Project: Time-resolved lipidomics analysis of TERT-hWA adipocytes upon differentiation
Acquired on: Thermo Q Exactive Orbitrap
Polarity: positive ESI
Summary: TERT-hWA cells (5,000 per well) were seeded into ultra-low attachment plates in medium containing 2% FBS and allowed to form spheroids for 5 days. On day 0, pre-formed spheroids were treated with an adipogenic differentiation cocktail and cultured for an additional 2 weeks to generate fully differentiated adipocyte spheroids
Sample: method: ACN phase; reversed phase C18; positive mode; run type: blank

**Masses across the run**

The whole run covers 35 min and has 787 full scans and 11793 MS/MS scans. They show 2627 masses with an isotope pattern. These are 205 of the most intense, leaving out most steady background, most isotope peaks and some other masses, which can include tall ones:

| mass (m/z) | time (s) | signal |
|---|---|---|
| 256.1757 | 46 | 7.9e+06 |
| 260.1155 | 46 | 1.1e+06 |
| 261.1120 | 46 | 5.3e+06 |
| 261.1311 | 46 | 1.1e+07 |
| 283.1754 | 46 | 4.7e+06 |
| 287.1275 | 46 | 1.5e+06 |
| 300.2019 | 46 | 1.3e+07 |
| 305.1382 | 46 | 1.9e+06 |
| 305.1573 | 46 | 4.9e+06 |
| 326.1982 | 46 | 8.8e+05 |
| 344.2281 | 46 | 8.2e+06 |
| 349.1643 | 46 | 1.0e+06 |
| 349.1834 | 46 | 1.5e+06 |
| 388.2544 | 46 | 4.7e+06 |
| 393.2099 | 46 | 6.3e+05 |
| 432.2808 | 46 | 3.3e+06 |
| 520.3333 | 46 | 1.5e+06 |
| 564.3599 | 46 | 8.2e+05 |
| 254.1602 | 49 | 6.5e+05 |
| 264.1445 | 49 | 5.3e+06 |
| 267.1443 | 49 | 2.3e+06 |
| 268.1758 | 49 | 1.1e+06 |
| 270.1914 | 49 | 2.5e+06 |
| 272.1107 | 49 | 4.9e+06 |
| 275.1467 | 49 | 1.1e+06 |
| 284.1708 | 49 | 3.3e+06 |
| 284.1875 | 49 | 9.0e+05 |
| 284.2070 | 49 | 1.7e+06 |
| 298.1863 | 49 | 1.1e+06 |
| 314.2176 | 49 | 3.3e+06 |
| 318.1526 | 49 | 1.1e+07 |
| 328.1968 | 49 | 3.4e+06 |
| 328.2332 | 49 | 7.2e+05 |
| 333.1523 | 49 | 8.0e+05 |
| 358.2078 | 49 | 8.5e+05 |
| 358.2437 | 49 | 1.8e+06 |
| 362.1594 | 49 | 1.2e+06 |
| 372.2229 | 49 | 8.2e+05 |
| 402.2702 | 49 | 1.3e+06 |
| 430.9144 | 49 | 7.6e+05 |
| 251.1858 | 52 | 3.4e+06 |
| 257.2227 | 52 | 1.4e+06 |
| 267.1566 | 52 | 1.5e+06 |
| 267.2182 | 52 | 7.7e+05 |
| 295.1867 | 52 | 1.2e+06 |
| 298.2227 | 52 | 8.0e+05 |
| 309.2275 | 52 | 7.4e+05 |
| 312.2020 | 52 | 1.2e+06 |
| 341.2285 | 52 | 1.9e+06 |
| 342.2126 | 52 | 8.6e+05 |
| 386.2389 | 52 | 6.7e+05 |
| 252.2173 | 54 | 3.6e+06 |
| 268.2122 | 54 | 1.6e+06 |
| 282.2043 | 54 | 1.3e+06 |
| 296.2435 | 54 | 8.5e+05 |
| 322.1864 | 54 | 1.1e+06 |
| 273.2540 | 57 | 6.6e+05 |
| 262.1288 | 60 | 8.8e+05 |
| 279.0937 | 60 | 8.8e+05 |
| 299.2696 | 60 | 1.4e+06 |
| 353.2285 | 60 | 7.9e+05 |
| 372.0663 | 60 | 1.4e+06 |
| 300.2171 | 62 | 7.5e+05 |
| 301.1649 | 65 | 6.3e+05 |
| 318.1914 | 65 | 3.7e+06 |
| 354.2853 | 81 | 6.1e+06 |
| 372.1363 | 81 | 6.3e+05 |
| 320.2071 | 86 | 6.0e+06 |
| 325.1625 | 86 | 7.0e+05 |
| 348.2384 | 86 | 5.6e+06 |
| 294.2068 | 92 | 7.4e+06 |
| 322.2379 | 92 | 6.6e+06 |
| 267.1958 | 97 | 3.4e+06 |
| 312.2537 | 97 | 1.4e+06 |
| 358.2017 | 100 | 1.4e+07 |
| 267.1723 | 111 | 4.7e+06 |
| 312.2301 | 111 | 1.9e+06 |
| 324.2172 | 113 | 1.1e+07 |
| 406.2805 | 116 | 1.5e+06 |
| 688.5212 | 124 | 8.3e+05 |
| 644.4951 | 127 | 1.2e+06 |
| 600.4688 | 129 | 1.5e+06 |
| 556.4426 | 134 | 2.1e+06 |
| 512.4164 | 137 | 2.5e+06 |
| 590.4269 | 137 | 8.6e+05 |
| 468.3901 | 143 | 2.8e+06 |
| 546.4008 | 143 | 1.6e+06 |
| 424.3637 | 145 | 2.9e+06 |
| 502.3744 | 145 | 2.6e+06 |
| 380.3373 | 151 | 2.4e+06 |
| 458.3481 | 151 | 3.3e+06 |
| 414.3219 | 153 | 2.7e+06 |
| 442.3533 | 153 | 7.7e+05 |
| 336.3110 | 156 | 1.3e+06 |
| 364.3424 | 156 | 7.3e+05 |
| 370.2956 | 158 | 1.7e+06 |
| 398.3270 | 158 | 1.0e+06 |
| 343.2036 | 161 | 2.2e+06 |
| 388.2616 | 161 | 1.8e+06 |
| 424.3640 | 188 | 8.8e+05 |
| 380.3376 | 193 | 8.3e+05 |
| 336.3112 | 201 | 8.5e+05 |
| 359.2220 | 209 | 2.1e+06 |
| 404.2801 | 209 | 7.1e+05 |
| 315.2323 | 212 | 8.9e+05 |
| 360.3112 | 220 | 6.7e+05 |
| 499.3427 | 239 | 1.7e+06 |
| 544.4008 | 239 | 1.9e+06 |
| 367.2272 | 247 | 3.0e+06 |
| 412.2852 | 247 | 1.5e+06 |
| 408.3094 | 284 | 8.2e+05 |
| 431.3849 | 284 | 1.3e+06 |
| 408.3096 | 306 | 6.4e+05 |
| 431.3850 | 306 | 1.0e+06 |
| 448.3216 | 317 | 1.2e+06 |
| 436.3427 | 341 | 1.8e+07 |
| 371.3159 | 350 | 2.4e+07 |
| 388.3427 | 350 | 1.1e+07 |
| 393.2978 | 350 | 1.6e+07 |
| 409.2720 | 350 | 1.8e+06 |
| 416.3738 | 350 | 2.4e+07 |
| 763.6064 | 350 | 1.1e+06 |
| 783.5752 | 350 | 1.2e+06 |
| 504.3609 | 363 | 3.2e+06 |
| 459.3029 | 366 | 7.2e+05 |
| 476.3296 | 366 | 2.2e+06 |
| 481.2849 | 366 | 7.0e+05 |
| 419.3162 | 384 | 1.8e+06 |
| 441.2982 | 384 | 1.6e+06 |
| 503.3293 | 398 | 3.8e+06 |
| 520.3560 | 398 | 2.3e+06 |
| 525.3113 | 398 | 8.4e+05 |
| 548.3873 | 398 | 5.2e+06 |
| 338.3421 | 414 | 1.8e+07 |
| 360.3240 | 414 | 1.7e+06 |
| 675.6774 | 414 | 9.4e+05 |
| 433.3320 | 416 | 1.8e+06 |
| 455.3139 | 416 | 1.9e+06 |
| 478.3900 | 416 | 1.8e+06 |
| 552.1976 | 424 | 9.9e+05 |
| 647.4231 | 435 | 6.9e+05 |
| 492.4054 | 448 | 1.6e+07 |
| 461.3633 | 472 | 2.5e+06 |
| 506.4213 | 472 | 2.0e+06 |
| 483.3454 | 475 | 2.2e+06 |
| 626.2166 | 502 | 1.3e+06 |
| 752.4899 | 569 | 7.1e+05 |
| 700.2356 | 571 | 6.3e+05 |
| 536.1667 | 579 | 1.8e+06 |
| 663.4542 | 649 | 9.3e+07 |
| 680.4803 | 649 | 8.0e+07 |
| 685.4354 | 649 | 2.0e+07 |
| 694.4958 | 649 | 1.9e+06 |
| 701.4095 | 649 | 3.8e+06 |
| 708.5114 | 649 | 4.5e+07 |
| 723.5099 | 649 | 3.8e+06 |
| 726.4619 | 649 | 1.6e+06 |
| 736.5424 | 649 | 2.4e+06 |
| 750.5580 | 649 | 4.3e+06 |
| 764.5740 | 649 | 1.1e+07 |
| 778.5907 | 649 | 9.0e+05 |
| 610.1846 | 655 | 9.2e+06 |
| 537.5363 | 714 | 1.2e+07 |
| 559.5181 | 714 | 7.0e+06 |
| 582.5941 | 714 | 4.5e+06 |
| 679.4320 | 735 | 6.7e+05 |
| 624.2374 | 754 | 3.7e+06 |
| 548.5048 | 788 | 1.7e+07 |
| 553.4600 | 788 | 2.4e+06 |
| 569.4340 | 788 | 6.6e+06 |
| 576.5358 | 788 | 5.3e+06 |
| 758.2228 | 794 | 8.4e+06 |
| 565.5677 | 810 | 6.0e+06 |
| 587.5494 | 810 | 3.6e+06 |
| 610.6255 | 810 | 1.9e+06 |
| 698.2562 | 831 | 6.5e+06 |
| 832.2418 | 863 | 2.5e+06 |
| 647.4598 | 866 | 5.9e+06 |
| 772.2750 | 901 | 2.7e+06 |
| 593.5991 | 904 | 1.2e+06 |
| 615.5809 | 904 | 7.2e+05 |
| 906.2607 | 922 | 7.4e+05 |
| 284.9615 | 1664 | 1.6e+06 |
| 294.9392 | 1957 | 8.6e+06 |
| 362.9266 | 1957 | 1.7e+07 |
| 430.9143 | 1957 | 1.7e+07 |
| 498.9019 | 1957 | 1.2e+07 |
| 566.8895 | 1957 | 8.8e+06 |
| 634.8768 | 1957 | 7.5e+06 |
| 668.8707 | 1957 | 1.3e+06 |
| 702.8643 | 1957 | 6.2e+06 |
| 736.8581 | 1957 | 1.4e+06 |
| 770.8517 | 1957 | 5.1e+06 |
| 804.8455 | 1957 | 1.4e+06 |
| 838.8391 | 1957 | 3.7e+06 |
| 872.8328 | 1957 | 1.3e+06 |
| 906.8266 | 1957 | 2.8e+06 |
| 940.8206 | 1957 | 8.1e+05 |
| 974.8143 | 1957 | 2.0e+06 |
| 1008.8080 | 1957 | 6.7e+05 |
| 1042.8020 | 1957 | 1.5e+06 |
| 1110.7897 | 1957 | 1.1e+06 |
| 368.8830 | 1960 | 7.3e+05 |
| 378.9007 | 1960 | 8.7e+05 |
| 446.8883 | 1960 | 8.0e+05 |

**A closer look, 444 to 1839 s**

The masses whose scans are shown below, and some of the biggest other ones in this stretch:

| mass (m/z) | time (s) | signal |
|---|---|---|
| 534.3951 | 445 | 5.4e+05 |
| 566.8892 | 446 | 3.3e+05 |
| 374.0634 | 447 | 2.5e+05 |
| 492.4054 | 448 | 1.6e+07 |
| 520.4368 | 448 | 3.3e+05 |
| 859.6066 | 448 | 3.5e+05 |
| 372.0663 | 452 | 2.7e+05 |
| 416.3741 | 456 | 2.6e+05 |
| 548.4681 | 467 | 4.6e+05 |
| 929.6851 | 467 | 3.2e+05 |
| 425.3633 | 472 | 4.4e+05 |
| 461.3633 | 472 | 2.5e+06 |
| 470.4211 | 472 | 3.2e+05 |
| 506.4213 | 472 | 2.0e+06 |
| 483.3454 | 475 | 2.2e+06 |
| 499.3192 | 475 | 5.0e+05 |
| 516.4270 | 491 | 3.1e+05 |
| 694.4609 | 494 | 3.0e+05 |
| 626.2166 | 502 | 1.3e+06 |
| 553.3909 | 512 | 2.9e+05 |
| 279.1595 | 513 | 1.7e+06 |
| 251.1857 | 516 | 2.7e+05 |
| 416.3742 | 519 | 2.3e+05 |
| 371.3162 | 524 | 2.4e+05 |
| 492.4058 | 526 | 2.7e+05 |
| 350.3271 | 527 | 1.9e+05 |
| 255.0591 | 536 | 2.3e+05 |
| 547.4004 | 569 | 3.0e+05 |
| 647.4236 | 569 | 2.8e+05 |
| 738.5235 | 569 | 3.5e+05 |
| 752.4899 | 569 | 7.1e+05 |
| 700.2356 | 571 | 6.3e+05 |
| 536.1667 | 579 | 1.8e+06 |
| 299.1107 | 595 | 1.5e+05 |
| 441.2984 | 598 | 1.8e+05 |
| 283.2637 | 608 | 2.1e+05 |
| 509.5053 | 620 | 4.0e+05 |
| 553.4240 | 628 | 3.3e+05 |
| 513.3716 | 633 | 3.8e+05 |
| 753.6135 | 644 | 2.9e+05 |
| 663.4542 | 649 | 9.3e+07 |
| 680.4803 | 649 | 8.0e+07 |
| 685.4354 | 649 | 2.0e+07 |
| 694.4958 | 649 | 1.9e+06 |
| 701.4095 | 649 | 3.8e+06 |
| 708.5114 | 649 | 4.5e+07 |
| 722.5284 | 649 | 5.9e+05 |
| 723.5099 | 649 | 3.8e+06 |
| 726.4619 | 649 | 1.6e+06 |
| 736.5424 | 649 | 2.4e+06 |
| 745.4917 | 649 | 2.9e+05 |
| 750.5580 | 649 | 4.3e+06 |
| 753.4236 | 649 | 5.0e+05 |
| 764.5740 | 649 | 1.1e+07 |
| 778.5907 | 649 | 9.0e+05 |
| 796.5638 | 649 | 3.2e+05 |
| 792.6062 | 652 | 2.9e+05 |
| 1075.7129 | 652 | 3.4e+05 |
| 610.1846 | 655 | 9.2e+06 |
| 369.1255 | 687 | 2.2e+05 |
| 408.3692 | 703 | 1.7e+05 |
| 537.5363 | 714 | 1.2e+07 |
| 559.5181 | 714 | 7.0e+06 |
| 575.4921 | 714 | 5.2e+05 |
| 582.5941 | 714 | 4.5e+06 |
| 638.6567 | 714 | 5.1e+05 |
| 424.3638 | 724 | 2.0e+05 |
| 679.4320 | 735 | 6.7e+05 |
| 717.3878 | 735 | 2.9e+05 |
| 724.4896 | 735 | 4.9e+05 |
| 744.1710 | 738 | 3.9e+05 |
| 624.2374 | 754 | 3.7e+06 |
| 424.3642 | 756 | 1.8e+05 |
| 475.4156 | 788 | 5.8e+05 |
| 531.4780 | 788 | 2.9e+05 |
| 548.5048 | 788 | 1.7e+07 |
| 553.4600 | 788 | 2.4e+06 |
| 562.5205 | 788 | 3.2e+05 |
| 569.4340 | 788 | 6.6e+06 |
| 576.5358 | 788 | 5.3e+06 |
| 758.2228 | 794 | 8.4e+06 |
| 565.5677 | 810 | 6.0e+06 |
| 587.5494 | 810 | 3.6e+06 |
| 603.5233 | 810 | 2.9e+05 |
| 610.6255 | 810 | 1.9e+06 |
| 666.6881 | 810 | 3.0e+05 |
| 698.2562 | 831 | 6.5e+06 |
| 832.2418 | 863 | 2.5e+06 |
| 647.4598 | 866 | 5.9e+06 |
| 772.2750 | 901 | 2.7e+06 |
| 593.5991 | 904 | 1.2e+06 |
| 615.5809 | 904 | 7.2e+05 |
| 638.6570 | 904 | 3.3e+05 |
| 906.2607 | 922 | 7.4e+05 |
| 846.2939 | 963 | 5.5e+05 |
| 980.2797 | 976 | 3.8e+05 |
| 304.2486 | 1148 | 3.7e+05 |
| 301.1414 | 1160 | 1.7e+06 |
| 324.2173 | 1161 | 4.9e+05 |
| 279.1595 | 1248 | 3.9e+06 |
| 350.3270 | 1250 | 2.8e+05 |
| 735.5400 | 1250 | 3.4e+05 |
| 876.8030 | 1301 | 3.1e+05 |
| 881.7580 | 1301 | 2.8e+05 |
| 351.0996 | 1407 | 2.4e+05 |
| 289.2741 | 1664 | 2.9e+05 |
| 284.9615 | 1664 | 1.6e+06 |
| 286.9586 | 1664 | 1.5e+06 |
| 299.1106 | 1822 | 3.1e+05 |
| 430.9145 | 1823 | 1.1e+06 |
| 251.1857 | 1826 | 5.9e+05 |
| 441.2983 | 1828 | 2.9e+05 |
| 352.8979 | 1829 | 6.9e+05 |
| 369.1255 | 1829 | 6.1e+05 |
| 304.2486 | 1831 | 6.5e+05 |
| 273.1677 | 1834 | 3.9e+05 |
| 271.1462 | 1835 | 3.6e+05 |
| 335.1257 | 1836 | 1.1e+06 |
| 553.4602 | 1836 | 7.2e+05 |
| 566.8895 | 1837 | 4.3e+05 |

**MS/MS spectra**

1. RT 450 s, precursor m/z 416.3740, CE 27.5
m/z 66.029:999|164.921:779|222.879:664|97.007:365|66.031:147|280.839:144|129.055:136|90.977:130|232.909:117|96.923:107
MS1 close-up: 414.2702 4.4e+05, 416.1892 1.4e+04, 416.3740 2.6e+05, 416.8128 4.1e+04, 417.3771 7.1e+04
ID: Best ion formula, uncertain: C24H50NO4+. This scan alone may not settle the call. Much of the strong signal is not assigned to this ion.

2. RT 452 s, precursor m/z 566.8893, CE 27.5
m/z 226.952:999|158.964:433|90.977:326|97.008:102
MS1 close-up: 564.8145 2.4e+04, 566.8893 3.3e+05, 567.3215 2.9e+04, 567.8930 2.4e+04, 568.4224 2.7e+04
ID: Likely salt cluster ion.

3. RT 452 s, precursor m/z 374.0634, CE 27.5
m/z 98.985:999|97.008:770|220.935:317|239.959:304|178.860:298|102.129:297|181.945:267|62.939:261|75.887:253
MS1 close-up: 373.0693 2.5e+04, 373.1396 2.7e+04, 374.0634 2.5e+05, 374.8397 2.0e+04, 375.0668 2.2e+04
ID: Likely inorganic or metal-containing ion.

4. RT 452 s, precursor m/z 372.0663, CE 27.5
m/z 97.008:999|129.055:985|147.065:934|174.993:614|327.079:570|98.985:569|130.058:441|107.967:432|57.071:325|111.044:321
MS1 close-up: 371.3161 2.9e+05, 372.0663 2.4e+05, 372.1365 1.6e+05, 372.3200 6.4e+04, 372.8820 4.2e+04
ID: Fragments with one fitting formula: 147.065 C6H11O4+, 129.055 C6H9O3+, 111.044 C6H7O2+. The spectrum may be mixed.

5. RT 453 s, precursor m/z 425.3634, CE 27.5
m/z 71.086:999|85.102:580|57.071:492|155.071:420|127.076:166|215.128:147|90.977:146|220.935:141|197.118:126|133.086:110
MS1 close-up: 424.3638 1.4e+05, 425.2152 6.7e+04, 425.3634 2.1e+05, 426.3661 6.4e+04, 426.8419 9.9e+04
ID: Likely DINCH, CC(C)CCCCCCOC(=O)C1CCCCC1C(=O)OCCCCCCC(C)C (C26H48O4, [M+H]+).
Ranked candidates for C26H48O4 [M+H]+: DINCH, CC(C)CCCCCCOC(=O)C1CCCCC1C(=O)OCCCCCCC(C)C 0.81; something else 0.19
Peak formulas, by exact mass: 215.128 C11H19O4+; 197.118 C11H17O3+; 155.071 C8H11O3+; 127.076 C7H11O2+; 85.102 C6H13+; 71.086 C5H11+; 57.071 C4H9+

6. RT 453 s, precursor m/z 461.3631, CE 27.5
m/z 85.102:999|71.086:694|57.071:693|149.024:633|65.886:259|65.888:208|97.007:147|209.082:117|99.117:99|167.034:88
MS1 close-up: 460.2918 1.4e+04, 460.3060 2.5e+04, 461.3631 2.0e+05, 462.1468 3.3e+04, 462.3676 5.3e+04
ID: [M+H]+ of C29H48O4; a weak lead is CC(C)CCCCCCCCOC(=O)c1ccccc1C(=O)OCCCCCCCC(C)C or something close to it.
Ranked candidates for C29H48O4 [M+H]+: CC(C)CCCCCCCCOC(=O)c1ccccc1C(=O)OCCCCCCCC(C)C 0.16; 1-O-decyl 2-O-undecyl benzene-1,2-dicarboxylate, CCCCCCCCCCCOC(=O)c1ccccc1C(=O)OCCCCCCCCCC 0.08; CC(C)CCCCCCCCCCOC(=O)c1ccccc1C(=O)OCCCCCC(C)C 0.05; 1-O-decyl 2-O-(9-methyldecyl) benzene-1,2-dicarboxylate, CCCCCCCCCCOC(=O)c1ccccc1C(=O)OCCCCCCCCC(C)C 0.04; 2-O-(8-methylnonyl) 1-O-undecyl benzene-1,2-dicarboxylate, CCCCCCCCCCCOC(=O)c1ccccc1C(=O)OCCCCCCCC(C)C 0.03; something else 0.64
Peak formulas, by exact mass: 209.082 C11H13O4+; 167.034 C8H7O4+; 149.024 C8H5O3+; 99.117 C7H15+; 85.102 C6H13+; 71.086 C5H11+; 57.071 C4H9+

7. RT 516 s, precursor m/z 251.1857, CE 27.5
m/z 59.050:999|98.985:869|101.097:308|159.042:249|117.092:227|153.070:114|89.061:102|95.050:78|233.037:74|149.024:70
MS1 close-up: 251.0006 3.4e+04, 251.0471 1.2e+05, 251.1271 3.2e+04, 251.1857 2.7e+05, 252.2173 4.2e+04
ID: Likely formula C12H26O5 ([M+H]+, ion C12H27O5+).
Ranked candidates for C12H26O5 [M+H]+: Tetrapropylene glycol, CC(O)COC(C)COC(C)COC(C)CO 0.31; 1-[2-[2-(2-hydroxypropoxy)propoxy]propoxy]propan-2-ol, CC(O)COCC(C)OCC(C)OCC(C)O 0.06; 3-[3-[3-(3-hydroxypropoxy)propoxy]propoxy]propan-1-ol, OCCCOCCCOCCCOCCCO 0.05; CC(O)COC(C)COCC(C)OCC(C)O 0.03; something else 0.55
Peak formulas, by exact mass: 117.092 C6H13O2+; 101.097 C6H13O+; 95.050 C6H7O+; 89.061 C4H9O2+; 59.050 C3H7O+

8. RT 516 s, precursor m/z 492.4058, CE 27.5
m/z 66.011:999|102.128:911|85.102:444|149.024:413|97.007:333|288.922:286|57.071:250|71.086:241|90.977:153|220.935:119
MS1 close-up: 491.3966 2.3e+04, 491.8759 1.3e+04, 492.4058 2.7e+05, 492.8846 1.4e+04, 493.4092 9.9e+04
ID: Ion formula C30H54NO4+; adduct and structure open.
Peak formulas, by exact mass: 149.024 C8H5O3+; 85.102 C6H13+; 71.086 C5H11+; 66.011 C4H2O+•; 57.071 C4H9+

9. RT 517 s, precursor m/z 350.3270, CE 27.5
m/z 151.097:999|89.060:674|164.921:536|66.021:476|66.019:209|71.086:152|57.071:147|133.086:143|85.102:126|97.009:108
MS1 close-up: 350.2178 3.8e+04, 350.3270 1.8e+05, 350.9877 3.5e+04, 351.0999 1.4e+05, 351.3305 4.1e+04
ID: Likely formula C19H40O4 ([M+NH4]+, ion C19H44NO4+).
Ranked candidates for C19H40O4 [M+NH4]+: 2-[2-(2-tridecoxyethoxy)ethoxy]ethanol, CCCCCCCCCCCCCOCCOCCOCCO 0.49; 2-[2-(2-tridecan-2-yloxyethoxy)ethoxy]ethanol, CCCCCCCCCCCC(C)OCCOCCOCCO 0.05; something else 0.46
Peak formulas, by exact mass: 151.097 C6H15O4+; 85.102 C6H13+; 71.086 C5H11+; 57.071 C4H9+

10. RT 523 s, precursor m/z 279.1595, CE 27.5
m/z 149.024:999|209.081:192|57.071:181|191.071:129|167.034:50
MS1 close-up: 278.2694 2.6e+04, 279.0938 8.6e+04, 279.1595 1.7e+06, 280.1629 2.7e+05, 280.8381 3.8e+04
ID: Likely formula C16H22O4 ([M+H]+, ion C16H23O4+). Likely class: Benzene and substituted derivatives.
Ranked candidates for C16H22O4 [M+H]+: 2-O-pentan-2-yl 1-O-propyl benzene-1,2-dicarboxylate, CCCOC(=O)c1ccccc1C(=O)OC(C)CCC 0.06; Dibutyl phthalate, CCCCOC(=O)c1ccccc1C(=O)OCCCC 0.04; Diisobutyl phthalate, CC(C)COC(=O)c1ccccc1C(=O)OCC(C)C 0.03; something else 0.87
Peak formulas, by exact mass: 209.081 C11H13O4+; 191.071 C11H11O3+; 167.034 C8H7O4+; 149.024 C8H5O3+; 57.071 C4H9+

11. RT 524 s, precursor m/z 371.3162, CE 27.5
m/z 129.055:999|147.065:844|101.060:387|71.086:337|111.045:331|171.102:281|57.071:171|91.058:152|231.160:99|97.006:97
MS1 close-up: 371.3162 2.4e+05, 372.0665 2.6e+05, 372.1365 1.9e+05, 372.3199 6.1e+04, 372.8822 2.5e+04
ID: Tentatively Di(2-ethylhexyl) adipate, CCCCC(CC)COC(=O)CCCCC(=O)OCC(CC)CCCC (C22H42O4, [M+H]+). Likely class: Fatty Acyls.
Ranked candidates for C22H42O4 [M+H]+: Di(2-ethylhexyl) adipate, CCCCC(CC)COC(=O)CCCCC(=O)OCC(CC)CCCC 0.66; Dioctyl adipate, CCCCCCCCOC(=O)CCCCC(=O)OCCCCCCCC 0.08; something else 0.26
Peak formulas, by exact mass: 231.160 C12H23O4+; 171.102 C9H15O3+; 147.065 C6H11O4+; 129.055 C6H9O3+; 111.045 C6H7O2+; 101.060 C5H9O2+; 71.086 C5H11+; 57.071 C4H9+

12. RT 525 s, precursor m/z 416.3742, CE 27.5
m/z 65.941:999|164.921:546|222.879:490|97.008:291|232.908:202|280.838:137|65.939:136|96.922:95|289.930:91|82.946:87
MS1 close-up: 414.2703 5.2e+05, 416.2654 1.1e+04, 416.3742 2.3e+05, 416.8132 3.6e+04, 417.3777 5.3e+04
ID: Best ion formula, uncertain: C24H50NO4+. This scan alone may not settle the call. Much of the strong signal is not assigned to this ion.

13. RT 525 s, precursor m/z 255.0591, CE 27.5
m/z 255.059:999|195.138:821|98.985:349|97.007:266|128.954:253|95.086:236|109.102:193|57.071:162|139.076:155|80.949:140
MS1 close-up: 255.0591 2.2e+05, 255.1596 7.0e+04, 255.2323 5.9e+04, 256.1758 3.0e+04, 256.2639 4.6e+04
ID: No annotation.

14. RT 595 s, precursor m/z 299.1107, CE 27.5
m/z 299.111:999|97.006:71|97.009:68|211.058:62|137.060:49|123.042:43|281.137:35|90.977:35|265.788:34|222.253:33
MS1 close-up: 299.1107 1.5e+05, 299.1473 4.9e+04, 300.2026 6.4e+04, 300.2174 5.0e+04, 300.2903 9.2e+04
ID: Tentatively Triethyl citrate, CCOC(=O)CC(O)(CC(=O)OCC)C(=O)OCC (C12H20O7, [M+Na]+). This scan alone may not settle the call.
Ranked candidates for C12H20O7 [M+Na]+: Triethyl citrate, CCOC(=O)CC(O)(CC(=O)OCC)C(=O)OCC 0.57; something else 0.43
Peak formulas, by exact mass: 299.111 precursor; 211.058 C8H12NaO5+; 137.060 C8H9O2+; 123.042 C5H8NaO2+

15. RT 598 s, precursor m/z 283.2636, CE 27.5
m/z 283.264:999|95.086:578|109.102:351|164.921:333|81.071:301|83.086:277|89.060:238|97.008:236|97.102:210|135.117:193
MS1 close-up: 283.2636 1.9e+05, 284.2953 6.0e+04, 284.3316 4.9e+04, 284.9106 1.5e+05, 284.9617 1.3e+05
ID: Likely formula C18H34O2 ([M+H]+, ion C18H35O2+).
Peak formulas, by exact mass: 283.264 precursor; 135.117 C10H15+; 109.102 C8H13+; 97.102 C7H13+; 95.086 C7H11+; 83.086 C6H11+; 81.071 C6H9+

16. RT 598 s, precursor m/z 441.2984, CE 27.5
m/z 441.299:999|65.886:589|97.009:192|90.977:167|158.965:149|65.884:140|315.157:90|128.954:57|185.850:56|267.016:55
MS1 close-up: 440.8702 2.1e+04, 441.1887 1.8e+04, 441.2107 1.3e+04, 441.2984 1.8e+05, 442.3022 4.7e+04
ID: Ion formula C26H42NaO4+; adduct and structure open. This scan alone may not settle the call. Much of the strong signal is not assigned to this ion.

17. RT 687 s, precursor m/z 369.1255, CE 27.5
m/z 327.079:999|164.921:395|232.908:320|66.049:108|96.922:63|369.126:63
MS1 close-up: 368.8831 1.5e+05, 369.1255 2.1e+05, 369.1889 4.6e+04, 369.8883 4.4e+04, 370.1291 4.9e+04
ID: Best ion formula, uncertain: C21H22O4P+. This spectrum alone may not be enough to confirm it. The spectrum may be mixed.
Ranked candidates for C21H21O4P [M+H]+: 2-Isopropylphenyl diphenyl phosphate, CC(C)c1ccccc1OP(=O)(Oc1ccccc1)Oc1ccccc1 0.12; something else 0.88
Peak formulas, by exact mass: 369.126 precursor; 327.079 C18H16O4P+

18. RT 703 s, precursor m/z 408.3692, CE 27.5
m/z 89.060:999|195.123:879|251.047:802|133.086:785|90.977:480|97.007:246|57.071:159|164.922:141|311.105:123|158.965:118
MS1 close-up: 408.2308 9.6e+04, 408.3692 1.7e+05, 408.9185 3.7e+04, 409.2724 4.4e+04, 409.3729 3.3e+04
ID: Best ion formula, uncertain: C22H50NO5+. The spectrum may be mixed.
Ranked candidates for C22H46O5 [M+NH4]+: 2-[2-[2-(2-tetradecoxyethoxy)ethoxy]ethoxy]ethanol, CCCCCCCCCCCCCCOCCOCCOCCOCCO 0.39; CCCCCCCCCCCCC(C)OCCOCCOCCOCCO (in silico) 0.03; something else 0.58
Peak formulas, by exact mass: 195.123 C8H19O5+; 57.071 C4H9+

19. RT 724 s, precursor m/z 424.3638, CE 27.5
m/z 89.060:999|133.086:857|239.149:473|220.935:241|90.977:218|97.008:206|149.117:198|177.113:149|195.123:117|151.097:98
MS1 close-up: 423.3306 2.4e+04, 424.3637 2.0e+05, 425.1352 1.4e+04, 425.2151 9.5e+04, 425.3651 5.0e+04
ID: [M+NH4]+ of C22H46O6; a weak lead is Laureth-5, CCCCCCCCCCCCOCCOCCOCCOCCOCCO or something close to it. Likely class: Organooxygen compounds.
Peak formulas, by exact mass: 239.149 C10H23O6+; 195.123 C8H19O5+; 151.097 C6H15O4+; 149.117 C7H17O3+

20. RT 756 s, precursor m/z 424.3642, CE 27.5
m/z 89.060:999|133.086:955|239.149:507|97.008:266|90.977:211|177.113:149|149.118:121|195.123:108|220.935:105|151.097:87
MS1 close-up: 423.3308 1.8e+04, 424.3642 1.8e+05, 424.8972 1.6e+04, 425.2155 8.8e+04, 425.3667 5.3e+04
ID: [M+NH4]+ of C22H46O6; probably Laureth-5, CCCCCCCCCCCCOCCOCCOCCOCCOCCO or a near isomer.
Ranked candidates for C22H46O6 [M+NH4]+: Laureth-5, CCCCCCCCCCCCOCCOCCOCCOCCOCCO 0.47; CCCCCCCCCCC(C)OCCOCCOCCOCCOCCO 0.17; CCCCCCCCCC(CC)OCCOCCOCCOCCOCCO 0.09; CCCCCCCC(CCCC)OCCOCCOCCOCCOCCO 0.04; something else 0.23
Peak formulas, by exact mass: 239.149 C10H23O6+; 195.123 C8H19O5+; 151.097 C6H15O4+; 149.118 C7H17O3+

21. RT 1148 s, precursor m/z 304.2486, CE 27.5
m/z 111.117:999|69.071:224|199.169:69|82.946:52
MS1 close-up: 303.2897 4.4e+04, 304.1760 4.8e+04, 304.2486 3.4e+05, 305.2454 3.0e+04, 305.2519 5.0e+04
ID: Likely 2,2,4-Trimethyl-1,3-pentadienol diisobutyrate, CC(C)C(=O)OCC(C)(C)C(OC(=O)C(C)C)C(C)C (C16H30O4, [M+NH4]+).
Ranked candidates for C16H30O4 [M+NH4]+: 2,2,4-Trimethyl-1,3-pentadienol diisobutyrate, CC(C)C(=O)OCC(C)(C)C(OC(=O)C(C)C)C(C)C 0.88; (3-butanoyloxy-2,2,4-trimethylpentyl) butanoate, CCCC(=O)OCC(C)(C)C(OC(=O)CCC)C(C)C 0.04; something else 0.08
Peak formulas, by exact mass: 199.169 C12H23O2+; 111.117 C8H15+; 69.071 C5H9+

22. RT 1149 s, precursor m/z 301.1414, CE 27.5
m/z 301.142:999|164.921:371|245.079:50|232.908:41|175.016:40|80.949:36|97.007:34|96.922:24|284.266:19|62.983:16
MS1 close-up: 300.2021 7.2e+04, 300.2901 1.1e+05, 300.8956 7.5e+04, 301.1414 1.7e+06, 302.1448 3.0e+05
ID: Best ion formula, uncertain: C16H22NaO4+. This scan alone may not settle the call.

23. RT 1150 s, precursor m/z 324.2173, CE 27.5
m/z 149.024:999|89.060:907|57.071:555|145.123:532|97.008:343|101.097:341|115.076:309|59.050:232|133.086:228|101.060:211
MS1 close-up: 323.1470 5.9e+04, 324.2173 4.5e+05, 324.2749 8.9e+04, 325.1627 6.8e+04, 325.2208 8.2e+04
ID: Likely formula C18H26O4 ([M+NH4]+, ion C18H30NO4+).
Ranked candidates for C18H26O4 [M+NH4]+: 2-O-heptyl 1-O-propyl benzene-1,2-dicarboxylate, CCCCCCCOC(=O)c1ccccc1C(=O)OCCC 0.12; 4-O-heptyl 1-O-propyl benzene-1,4-dicarboxylate, CCCCCCCOC(=O)c1ccc(C(=O)OCCC)cc1 0.05; something else 0.83
Peak formulas, by exact mass: 149.024 C8H5O3+; 145.123 C8H17O2+; 115.076 C6H11O2+; 101.097 C6H13O+; 101.060 C5H9O2+; 59.050 C3H7O+; 57.071 C4H9+

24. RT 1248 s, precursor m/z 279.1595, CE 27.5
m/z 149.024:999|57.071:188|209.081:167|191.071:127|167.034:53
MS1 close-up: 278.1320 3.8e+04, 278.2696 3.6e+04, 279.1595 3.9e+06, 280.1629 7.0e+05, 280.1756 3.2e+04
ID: Likely formula C16H22O4 ([M+H]+, ion C16H23O4+).
Ranked candidates for C16H22O4 [M+H]+: 2-O-pentan-2-yl 1-O-propyl benzene-1,2-dicarboxylate, CCCOC(=O)c1ccccc1C(=O)OC(C)CCC 0.06; Dibutyl phthalate, CCCCOC(=O)c1ccccc1C(=O)OCCCC 0.04; Diisobutyl phthalate, CC(C)COC(=O)c1ccccc1C(=O)OCC(C)C 0.03; something else 0.87
Peak formulas, by exact mass: 209.081 C11H13O4+; 191.071 C11H11O3+; 167.034 C8H7O4+; 149.024 C8H5O3+; 57.071 C4H9+

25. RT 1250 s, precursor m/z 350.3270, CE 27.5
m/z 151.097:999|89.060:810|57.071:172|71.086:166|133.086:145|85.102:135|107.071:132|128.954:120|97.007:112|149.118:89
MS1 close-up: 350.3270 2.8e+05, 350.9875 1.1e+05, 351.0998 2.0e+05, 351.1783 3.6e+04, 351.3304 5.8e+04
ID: Likely formula C19H40O4 ([M+NH4]+, ion C19H44NO4+).
Ranked candidates for C19H40O4 [M+NH4]+: 2-[2-(2-tridecoxyethoxy)ethoxy]ethanol, CCCCCCCCCCCCCOCCOCCOCCO 0.50; 2-[2-(2-tridecan-2-yloxyethoxy)ethoxy]ethanol, CCCCCCCCCCCC(C)OCCOCCOCCO 0.07; 2-[2-[2-(11-methyldodecoxy)ethoxy]ethoxy]ethanol, CC(C)CCCCCCCCCCOCCOCCOCCO 0.03; something else 0.40
Peak formulas, by exact mass: 151.097 C6H15O4+; 149.118 C7H17O3+; 107.071 C4H11O3+; 85.102 C6H13+; 71.086 C5H11+; 57.071 C4H9+

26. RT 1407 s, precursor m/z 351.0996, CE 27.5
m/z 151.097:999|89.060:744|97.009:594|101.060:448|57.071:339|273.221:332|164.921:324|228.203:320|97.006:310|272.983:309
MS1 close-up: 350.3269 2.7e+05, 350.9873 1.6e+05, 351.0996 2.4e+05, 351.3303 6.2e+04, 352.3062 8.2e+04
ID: Ion formula C19H20KO4+; adduct and structure open. Another ion of the same compound would help confirm this. The spectrum may be mixed.

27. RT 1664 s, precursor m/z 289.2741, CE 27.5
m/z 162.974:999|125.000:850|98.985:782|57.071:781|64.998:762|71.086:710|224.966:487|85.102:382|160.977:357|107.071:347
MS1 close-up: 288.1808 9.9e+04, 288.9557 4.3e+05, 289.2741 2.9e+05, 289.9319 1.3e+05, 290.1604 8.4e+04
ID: Likely formula C17H36O3 ([M+H]+, ion C17H37O3+). Much of the strong signal is not assigned to this ion. The spectrum may be mixed.

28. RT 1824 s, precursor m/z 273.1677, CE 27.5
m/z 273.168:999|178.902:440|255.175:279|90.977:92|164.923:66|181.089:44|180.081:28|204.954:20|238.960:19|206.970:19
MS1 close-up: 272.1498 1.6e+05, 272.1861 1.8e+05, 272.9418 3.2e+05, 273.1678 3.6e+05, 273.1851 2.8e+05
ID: Ion formula C12H26NaO5+; adduct and structure open. Another ion of the same compound would help confirm this. The spectrum may be mixed.

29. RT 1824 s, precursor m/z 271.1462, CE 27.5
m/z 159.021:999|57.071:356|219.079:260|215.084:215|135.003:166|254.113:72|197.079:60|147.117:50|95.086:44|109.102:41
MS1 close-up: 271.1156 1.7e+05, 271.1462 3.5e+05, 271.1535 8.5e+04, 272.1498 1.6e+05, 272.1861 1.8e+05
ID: Fragments with one fitting formula: 147.117 C11H15+. The spectrum may be mixed.

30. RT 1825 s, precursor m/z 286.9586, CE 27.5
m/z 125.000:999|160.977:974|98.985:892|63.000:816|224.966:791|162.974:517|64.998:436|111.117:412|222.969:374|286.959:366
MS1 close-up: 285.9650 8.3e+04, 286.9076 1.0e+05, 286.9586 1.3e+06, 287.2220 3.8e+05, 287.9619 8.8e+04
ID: Ion formula C6H13Cl3O4P+; adduct and structure open. What was isolated is the M+2 isotope of that ion.

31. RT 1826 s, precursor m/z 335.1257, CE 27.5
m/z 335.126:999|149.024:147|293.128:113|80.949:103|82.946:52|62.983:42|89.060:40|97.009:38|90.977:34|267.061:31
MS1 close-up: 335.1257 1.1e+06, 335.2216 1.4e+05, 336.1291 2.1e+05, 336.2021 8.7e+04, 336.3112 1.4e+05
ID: Ion formula C19H20NaO4+; adduct and structure open. Another ion of the same compound would help confirm this.

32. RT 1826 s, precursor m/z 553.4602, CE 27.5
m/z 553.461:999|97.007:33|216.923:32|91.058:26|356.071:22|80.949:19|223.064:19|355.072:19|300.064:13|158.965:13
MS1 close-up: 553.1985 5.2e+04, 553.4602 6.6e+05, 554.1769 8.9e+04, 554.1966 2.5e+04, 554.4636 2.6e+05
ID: Ion formula C35H62NaO3+; adduct and structure open. Another ion of the same compound would help confirm this.

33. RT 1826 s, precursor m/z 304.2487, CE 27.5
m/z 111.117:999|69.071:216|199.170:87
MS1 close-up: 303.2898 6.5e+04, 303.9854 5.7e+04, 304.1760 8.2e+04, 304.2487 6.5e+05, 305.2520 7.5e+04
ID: Likely 2,2,4-Trimethyl-1,3-pentadienol diisobutyrate, CC(C)C(=O)OCC(C)(C)C(OC(=O)C(C)C)C(C)C (C16H30O4, [M+NH4]+). Likely class: Carboxylic acids and derivatives.
Ranked candidates for C16H30O4 [M+NH4]+: 2,2,4-Trimethyl-1,3-pentadienol diisobutyrate, CC(C)C(=O)OCC(C)(C)C(OC(=O)C(C)C)C(C)C 0.88; (3-butanoyloxy-2,2,4-trimethylpentyl) butanoate, CCCC(=O)OCC(C)(C)C(OC(=O)CCC)C(C)C 0.04; something else 0.08
Peak formulas, by exact mass: 199.170 C12H23O2+; 111.117 C8H15+; 69.071 C5H9+

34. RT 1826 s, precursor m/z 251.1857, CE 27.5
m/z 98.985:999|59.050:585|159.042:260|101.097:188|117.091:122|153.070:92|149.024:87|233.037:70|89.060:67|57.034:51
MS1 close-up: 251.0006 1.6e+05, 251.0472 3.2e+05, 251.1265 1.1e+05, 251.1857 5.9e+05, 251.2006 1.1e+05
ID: Likely formula C12H26O5 ([M+H]+, ion C12H27O5+). The spectrum may be mixed.

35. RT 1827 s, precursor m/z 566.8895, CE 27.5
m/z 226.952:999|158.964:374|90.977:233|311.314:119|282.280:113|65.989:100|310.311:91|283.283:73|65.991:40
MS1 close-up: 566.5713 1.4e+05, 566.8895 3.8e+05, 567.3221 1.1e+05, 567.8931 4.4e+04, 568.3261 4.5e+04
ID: Likely salt cluster ion.

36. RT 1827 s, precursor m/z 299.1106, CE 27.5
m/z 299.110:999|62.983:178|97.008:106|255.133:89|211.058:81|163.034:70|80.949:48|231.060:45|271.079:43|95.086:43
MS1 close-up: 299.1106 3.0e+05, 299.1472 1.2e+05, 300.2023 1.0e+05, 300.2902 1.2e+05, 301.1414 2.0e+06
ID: Ion formula C12H20NaO7+; adduct and structure open. The spectrum may be mixed.

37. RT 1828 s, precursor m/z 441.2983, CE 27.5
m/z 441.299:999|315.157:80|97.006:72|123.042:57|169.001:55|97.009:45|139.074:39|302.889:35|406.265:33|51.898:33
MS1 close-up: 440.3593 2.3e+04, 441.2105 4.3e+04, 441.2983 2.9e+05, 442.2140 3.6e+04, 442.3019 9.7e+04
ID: Best ion formula, uncertain: C26H42NaO4+. This scan alone may not settle the call.

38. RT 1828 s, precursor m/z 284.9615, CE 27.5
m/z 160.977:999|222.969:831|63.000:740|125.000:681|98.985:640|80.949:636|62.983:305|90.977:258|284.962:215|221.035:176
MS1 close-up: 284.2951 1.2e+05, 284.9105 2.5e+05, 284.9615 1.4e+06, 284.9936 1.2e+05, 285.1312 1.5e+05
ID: Best structure, with high confidence: Tris(2-chloroethyl) phosphate, O=P(OCCCl)(OCCCl)OCCCl (C6H12Cl3O4P, [M+H]+).

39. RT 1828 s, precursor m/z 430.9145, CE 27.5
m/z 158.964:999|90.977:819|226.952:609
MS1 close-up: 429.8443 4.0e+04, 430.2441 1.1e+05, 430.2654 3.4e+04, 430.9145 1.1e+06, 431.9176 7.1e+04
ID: Likely salt cluster ion.

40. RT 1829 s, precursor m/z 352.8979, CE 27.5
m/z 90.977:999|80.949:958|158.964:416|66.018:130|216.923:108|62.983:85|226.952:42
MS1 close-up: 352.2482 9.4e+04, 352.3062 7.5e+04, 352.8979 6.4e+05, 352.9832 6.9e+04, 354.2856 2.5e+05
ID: Likely inorganic or metal-containing ion.

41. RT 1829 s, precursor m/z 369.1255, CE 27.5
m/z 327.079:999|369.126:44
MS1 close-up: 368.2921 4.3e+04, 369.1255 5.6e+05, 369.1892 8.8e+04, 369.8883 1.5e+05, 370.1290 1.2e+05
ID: [M+H]+ of C21H21O4P; probably 2-Isopropylphenyl diphenyl phosphate, CC(C)c1ccccc1OP(=O)(Oc1ccccc1)Oc1ccccc1 or a near isomer.
Ranked candidates for C21H21O4P [M+H]+: 2-Isopropylphenyl diphenyl phosphate, CC(C)c1ccccc1OP(=O)(Oc1ccccc1)Oc1ccccc1 0.24; diphenyl (4-propan-2-ylphenyl) phosphate, CC(C)c1ccc(OP(=O)(Oc2ccccc2)Oc2ccccc2)cc1 0.16; diphenyl (3-propan-2-ylphenyl) phosphate, CC(C)c1cccc(OP(=O)(Oc2ccccc2)Oc2ccccc2)c1 0.05; something else 0.55
Peak formulas, by exact mass: 369.126 precursor; 327.079 C18H16O4P+

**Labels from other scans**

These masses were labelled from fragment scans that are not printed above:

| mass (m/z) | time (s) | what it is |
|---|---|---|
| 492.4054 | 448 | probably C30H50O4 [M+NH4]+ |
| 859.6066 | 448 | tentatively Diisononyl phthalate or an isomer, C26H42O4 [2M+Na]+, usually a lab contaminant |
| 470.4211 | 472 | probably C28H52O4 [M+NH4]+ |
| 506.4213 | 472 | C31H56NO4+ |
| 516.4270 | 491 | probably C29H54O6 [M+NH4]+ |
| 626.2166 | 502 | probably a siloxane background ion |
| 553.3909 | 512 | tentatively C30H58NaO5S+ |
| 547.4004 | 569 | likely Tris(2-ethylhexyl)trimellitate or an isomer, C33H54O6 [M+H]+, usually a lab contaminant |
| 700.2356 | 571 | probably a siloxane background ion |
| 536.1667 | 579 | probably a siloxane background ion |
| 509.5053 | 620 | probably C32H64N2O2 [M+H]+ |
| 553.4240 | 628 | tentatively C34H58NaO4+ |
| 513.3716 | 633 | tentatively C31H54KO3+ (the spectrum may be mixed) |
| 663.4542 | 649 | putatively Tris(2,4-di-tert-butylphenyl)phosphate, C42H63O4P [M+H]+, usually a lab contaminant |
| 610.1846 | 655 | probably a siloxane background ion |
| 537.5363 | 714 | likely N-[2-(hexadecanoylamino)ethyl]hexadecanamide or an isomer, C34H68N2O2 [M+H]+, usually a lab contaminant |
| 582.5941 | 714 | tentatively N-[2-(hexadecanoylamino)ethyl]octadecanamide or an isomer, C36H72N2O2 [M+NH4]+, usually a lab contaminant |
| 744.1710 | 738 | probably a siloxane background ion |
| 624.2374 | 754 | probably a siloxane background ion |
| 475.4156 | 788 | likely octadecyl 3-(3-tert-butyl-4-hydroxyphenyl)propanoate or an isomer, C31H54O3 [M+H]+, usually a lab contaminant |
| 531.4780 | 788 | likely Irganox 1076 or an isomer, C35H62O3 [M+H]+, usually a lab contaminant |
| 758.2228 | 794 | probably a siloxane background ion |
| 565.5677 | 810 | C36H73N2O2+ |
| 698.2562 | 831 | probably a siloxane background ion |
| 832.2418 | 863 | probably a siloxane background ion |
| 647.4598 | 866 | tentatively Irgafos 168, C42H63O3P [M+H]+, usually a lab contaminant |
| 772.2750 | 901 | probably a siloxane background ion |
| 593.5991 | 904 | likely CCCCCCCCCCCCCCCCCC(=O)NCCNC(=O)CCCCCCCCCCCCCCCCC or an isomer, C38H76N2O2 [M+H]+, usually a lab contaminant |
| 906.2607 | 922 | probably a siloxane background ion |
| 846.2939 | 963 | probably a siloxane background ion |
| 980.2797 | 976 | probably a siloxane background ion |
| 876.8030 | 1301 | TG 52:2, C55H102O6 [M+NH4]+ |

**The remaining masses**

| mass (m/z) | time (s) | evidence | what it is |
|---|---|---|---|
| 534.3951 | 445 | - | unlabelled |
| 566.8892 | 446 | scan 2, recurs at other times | probably a salt cluster ion (perhaps background, or a peak's tail) |
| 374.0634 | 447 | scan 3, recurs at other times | probably an inorganic or metal-containing ion (perhaps background, or a peak's tail) |
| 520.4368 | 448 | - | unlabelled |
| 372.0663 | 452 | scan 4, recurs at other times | unlabelled (perhaps background, or a peak's tail) |
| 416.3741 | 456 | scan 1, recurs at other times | tentatively C24H50NO4+ (the spectrum may be mixed) (perhaps background, or a peak's tail) |
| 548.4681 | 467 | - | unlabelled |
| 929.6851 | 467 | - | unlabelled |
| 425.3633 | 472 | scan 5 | likely DINCH, C26H48O4 [M+H]+, usually a lab contaminant |
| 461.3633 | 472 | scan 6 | tentatively CC(C)CCCCCCCCOC(=O)c1ccccc1C(=O)OCCCCCCCC(C)C or an isomer, C29H48O4 [M+H]+, usually a lab contaminant |
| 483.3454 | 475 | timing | probably [M+Na]+ of the molecule that gives 461.3633 (C29H48O4), usually a lab contaminant |
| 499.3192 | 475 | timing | probably [M+K]+ of the molecule that gives 461.3633 (C29H48O4), usually a lab contaminant |
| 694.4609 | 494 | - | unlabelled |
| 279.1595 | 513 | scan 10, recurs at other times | probably C16H22O4 [M+H]+ (perhaps background, or a peak's tail) |
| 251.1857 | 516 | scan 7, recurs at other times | probably C12H26O5 [M+H]+ (perhaps background, or a peak's tail) |
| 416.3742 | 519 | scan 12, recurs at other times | tentatively C24H50NO4+ (the spectrum may be mixed) (perhaps background, or a peak's tail) |
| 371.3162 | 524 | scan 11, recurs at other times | tentatively Di(2-ethylhexyl) adipate, C22H42O4 [M+H]+, usually a lab contaminant (perhaps background, or a peak's tail) |
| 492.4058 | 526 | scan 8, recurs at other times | C30H54NO4+ (perhaps background, or a peak's tail) |
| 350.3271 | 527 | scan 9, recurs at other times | probably C19H40O4 [M+NH4]+ (perhaps background, or a peak's tail) |
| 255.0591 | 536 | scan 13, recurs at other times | unlabelled (perhaps background, or a peak's tail) |
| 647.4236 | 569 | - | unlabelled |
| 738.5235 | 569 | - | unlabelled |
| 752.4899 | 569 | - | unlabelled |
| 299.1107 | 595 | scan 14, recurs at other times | tentatively Triethyl citrate, C12H20O7 [M+Na]+, usually a lab contaminant (perhaps background, or a peak's tail) |
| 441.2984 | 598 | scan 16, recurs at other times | probably C26H42NaO4+ (the spectrum may be mixed) (perhaps background, or a peak's tail) |
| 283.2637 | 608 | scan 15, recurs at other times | probably C18H34O2 [M+H]+ (perhaps background, or a peak's tail) |
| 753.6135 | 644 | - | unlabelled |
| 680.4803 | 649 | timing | probably [M+NH4]+ of the molecule that gives 663.4542 (putatively Tris(2,4-di-tert-butylphenyl)phosphate), usually a lab contaminant |
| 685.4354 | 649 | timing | probably [M+Na]+ of the molecule that gives 663.4542 (putatively Tris(2,4-di-tert-butylphenyl)phosphate), usually a lab contaminant |
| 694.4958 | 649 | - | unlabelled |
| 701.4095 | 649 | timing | probably [M+K]+ of the molecule that gives 663.4542 (putatively Tris(2,4-di-tert-butylphenyl)phosphate), usually a lab contaminant |
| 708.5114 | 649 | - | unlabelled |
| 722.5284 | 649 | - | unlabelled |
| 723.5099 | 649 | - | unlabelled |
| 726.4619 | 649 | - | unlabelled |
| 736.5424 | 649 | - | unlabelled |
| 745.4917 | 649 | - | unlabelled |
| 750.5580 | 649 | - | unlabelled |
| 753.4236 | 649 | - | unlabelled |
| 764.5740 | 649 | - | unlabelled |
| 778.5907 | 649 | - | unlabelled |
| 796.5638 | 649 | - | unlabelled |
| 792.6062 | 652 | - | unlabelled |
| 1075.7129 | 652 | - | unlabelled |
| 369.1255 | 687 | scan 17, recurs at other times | tentatively C21H22O4P+ (the spectrum may be mixed) (perhaps background, or a peak's tail) |
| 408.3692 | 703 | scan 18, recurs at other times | tentatively C22H50NO5+ (the spectrum may be mixed) (perhaps background, or a peak's tail) |
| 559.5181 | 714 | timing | probably [M+Na]+ of the molecule that gives 537.5363 (likely N-[2-(hexadecanoylamino)ethyl]hexadecanamide or an isomer), usually a lab contaminant |
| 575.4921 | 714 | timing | probably [M+K]+ of the molecule that gives 537.5363 (likely N-[2-(hexadecanoylamino)ethyl]hexadecanamide or an isomer), usually a lab contaminant |
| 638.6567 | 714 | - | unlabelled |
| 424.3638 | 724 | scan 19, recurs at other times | tentatively Laureth-5 or an isomer, C22H46O6 [M+NH4]+, usually a lab contaminant (perhaps background, or a peak's tail) |
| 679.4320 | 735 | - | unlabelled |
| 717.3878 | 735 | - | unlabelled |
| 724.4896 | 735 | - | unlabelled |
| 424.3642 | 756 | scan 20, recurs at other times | likely Laureth-5 or an isomer, C22H46O6 [M+NH4]+, usually a lab contaminant (perhaps background, or a peak's tail) |
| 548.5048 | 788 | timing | probably [M+NH4]+ of the molecule that gives 531.4780 (likely Irganox 1076 or an isomer), usually a lab contaminant |
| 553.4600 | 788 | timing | probably [M+Na]+ of the molecule that gives 531.4780 (likely Irganox 1076 or an isomer), usually a lab contaminant |
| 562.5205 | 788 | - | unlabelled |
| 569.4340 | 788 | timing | probably [M+K]+ of the molecule that gives 531.4780 (likely Irganox 1076 or an isomer), usually a lab contaminant |
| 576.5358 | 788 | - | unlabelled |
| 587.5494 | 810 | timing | probably [M+Na]+ of the molecule that gives 565.5677 (C36H72N2O2) |
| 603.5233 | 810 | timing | probably [M+K]+ of the molecule that gives 565.5677 (C36H72N2O2) |
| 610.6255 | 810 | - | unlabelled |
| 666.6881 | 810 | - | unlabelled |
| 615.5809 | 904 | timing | probably [M+Na]+ of the molecule that gives 593.5991 (C38H76N2O2), usually a lab contaminant |
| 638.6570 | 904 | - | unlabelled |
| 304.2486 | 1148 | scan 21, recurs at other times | likely 2,2,4-Trimethyl-1,3-pentadienol diisobutyrate, C16H30O4 [M+NH4]+, usually a lab contaminant (perhaps background, or a peak's tail) |
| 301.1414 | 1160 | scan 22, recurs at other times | tentatively C16H22NaO4+ (perhaps background, or a peak's tail) |
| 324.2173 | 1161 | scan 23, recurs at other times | probably C18H26O4 [M+NH4]+ (perhaps background, or a peak's tail) |
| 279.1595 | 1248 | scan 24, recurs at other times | probably C16H22O4 [M+H]+ (perhaps background, or a peak's tail) |
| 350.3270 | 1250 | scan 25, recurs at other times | probably C19H40O4 [M+NH4]+ (perhaps background, or a peak's tail) |
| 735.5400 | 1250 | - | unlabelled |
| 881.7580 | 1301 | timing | probably [M+Na]+ of the molecule that gives 876.8030 (TG 52:2) |
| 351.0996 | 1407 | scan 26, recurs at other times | probably C19H20KO4+ (the spectrum may be mixed) (perhaps background, or a peak's tail) |
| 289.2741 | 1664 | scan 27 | probably C17H36O3 [M+H]+ (the spectrum may be mixed) |
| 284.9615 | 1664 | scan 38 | likely Tris(2-chloroethyl) phosphate, C6H12Cl3O4P [M+H]+, usually a lab contaminant |
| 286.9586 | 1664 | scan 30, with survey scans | probably an isotope peak of 284.9615 |
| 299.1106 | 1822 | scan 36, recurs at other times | probably C12H20NaO7+ (the spectrum may be mixed) (perhaps background, or a peak's tail) |
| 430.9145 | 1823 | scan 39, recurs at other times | probably a salt cluster ion (perhaps background, or a peak's tail) |
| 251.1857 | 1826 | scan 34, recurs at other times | probably C12H26O5 [M+H]+ (the spectrum may be mixed) (perhaps background, or a peak's tail) |
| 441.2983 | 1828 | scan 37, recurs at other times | tentatively C26H42NaO4+ (perhaps background, or a peak's tail) |
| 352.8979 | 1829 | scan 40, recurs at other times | probably an inorganic or metal-containing ion (perhaps background, or a peak's tail) |
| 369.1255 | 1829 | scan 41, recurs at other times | likely 2-Isopropylphenyl diphenyl phosphate or an isomer, C21H21O4P [M+H]+, usually a lab contaminant (perhaps background, or a peak's tail) |
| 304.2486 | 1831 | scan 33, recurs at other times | likely 2,2,4-Trimethyl-1,3-pentadienol diisobutyrate, C16H30O4 [M+NH4]+, usually a lab contaminant (perhaps background, or a peak's tail) |
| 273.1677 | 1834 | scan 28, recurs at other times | probably C12H26NaO5+ (the spectrum may be mixed) (perhaps background, or a peak's tail) |
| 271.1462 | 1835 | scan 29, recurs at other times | unlabelled (perhaps background, or a peak's tail) |
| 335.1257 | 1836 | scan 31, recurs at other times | probably C19H20NaO4+ (perhaps background, or a peak's tail) |
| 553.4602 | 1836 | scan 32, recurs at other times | probably C35H62NaO3+ (perhaps background, or a peak's tail) |
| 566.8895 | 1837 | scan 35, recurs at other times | probably a salt cluster ion (perhaps background, or a peak's tail) |

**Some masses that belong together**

- At 472 s, 3 masses probably come from one molecule, tentatively CC(C)CCCCCCCCOC(=O)c1ccccc1C(=O)OCCCCCCCC(C)C or an isomer (C29H48O4), usually a lab contaminant: 461.3633 [M+H]+, 483.3454 [M+Na]+ and 499.3192 [M+K]+.
- At 649 s, 4 masses probably come from one molecule, putatively Tris(2,4-di-tert-butylphenyl)phosphate (C42H63O4P), usually a lab contaminant: 663.4542 [M+H]+, 685.4354 [M+Na]+, 680.4803 [M+NH4]+ and 701.4095 [M+K]+.
- At 714 s, 3 masses probably come from one molecule, likely N-[2-(hexadecanoylamino)ethyl]hexadecanamide or an isomer (C34H68N2O2), usually a lab contaminant: 537.5363 [M+H]+, 559.5181 [M+Na]+ and 575.4921 [M+K]+.
- At 788 s, 4 masses probably come from one molecule, likely Irganox 1076 or an isomer (C35H62O3), usually a lab contaminant: 531.4780 [M+H]+, 553.4600 [M+Na]+, 548.5048 [M+NH4]+ and 569.4340 [M+K]+.
- At 810 s, 3 masses probably come from one molecule, C36H72N2O2: 565.5677 [M+H]+, 587.5494 [M+Na]+ and 603.5233 [M+K]+.
- At 904 s, 2 masses probably come from one molecule, likely CCCCCCCCCCCCCCCCCC(=O)NCCNC(=O)CCCCCCCCCCCCCCCCC or an isomer (C38H76N2O2), usually a lab contaminant: 593.5991 [M+H]+ and 615.5809 [M+Na]+.
- At 1301 s, 2 masses probably come from one molecule, TG 52:2 (C55H102O6): 876.8030 [M+NH4]+ and 881.7580 [M+Na]+.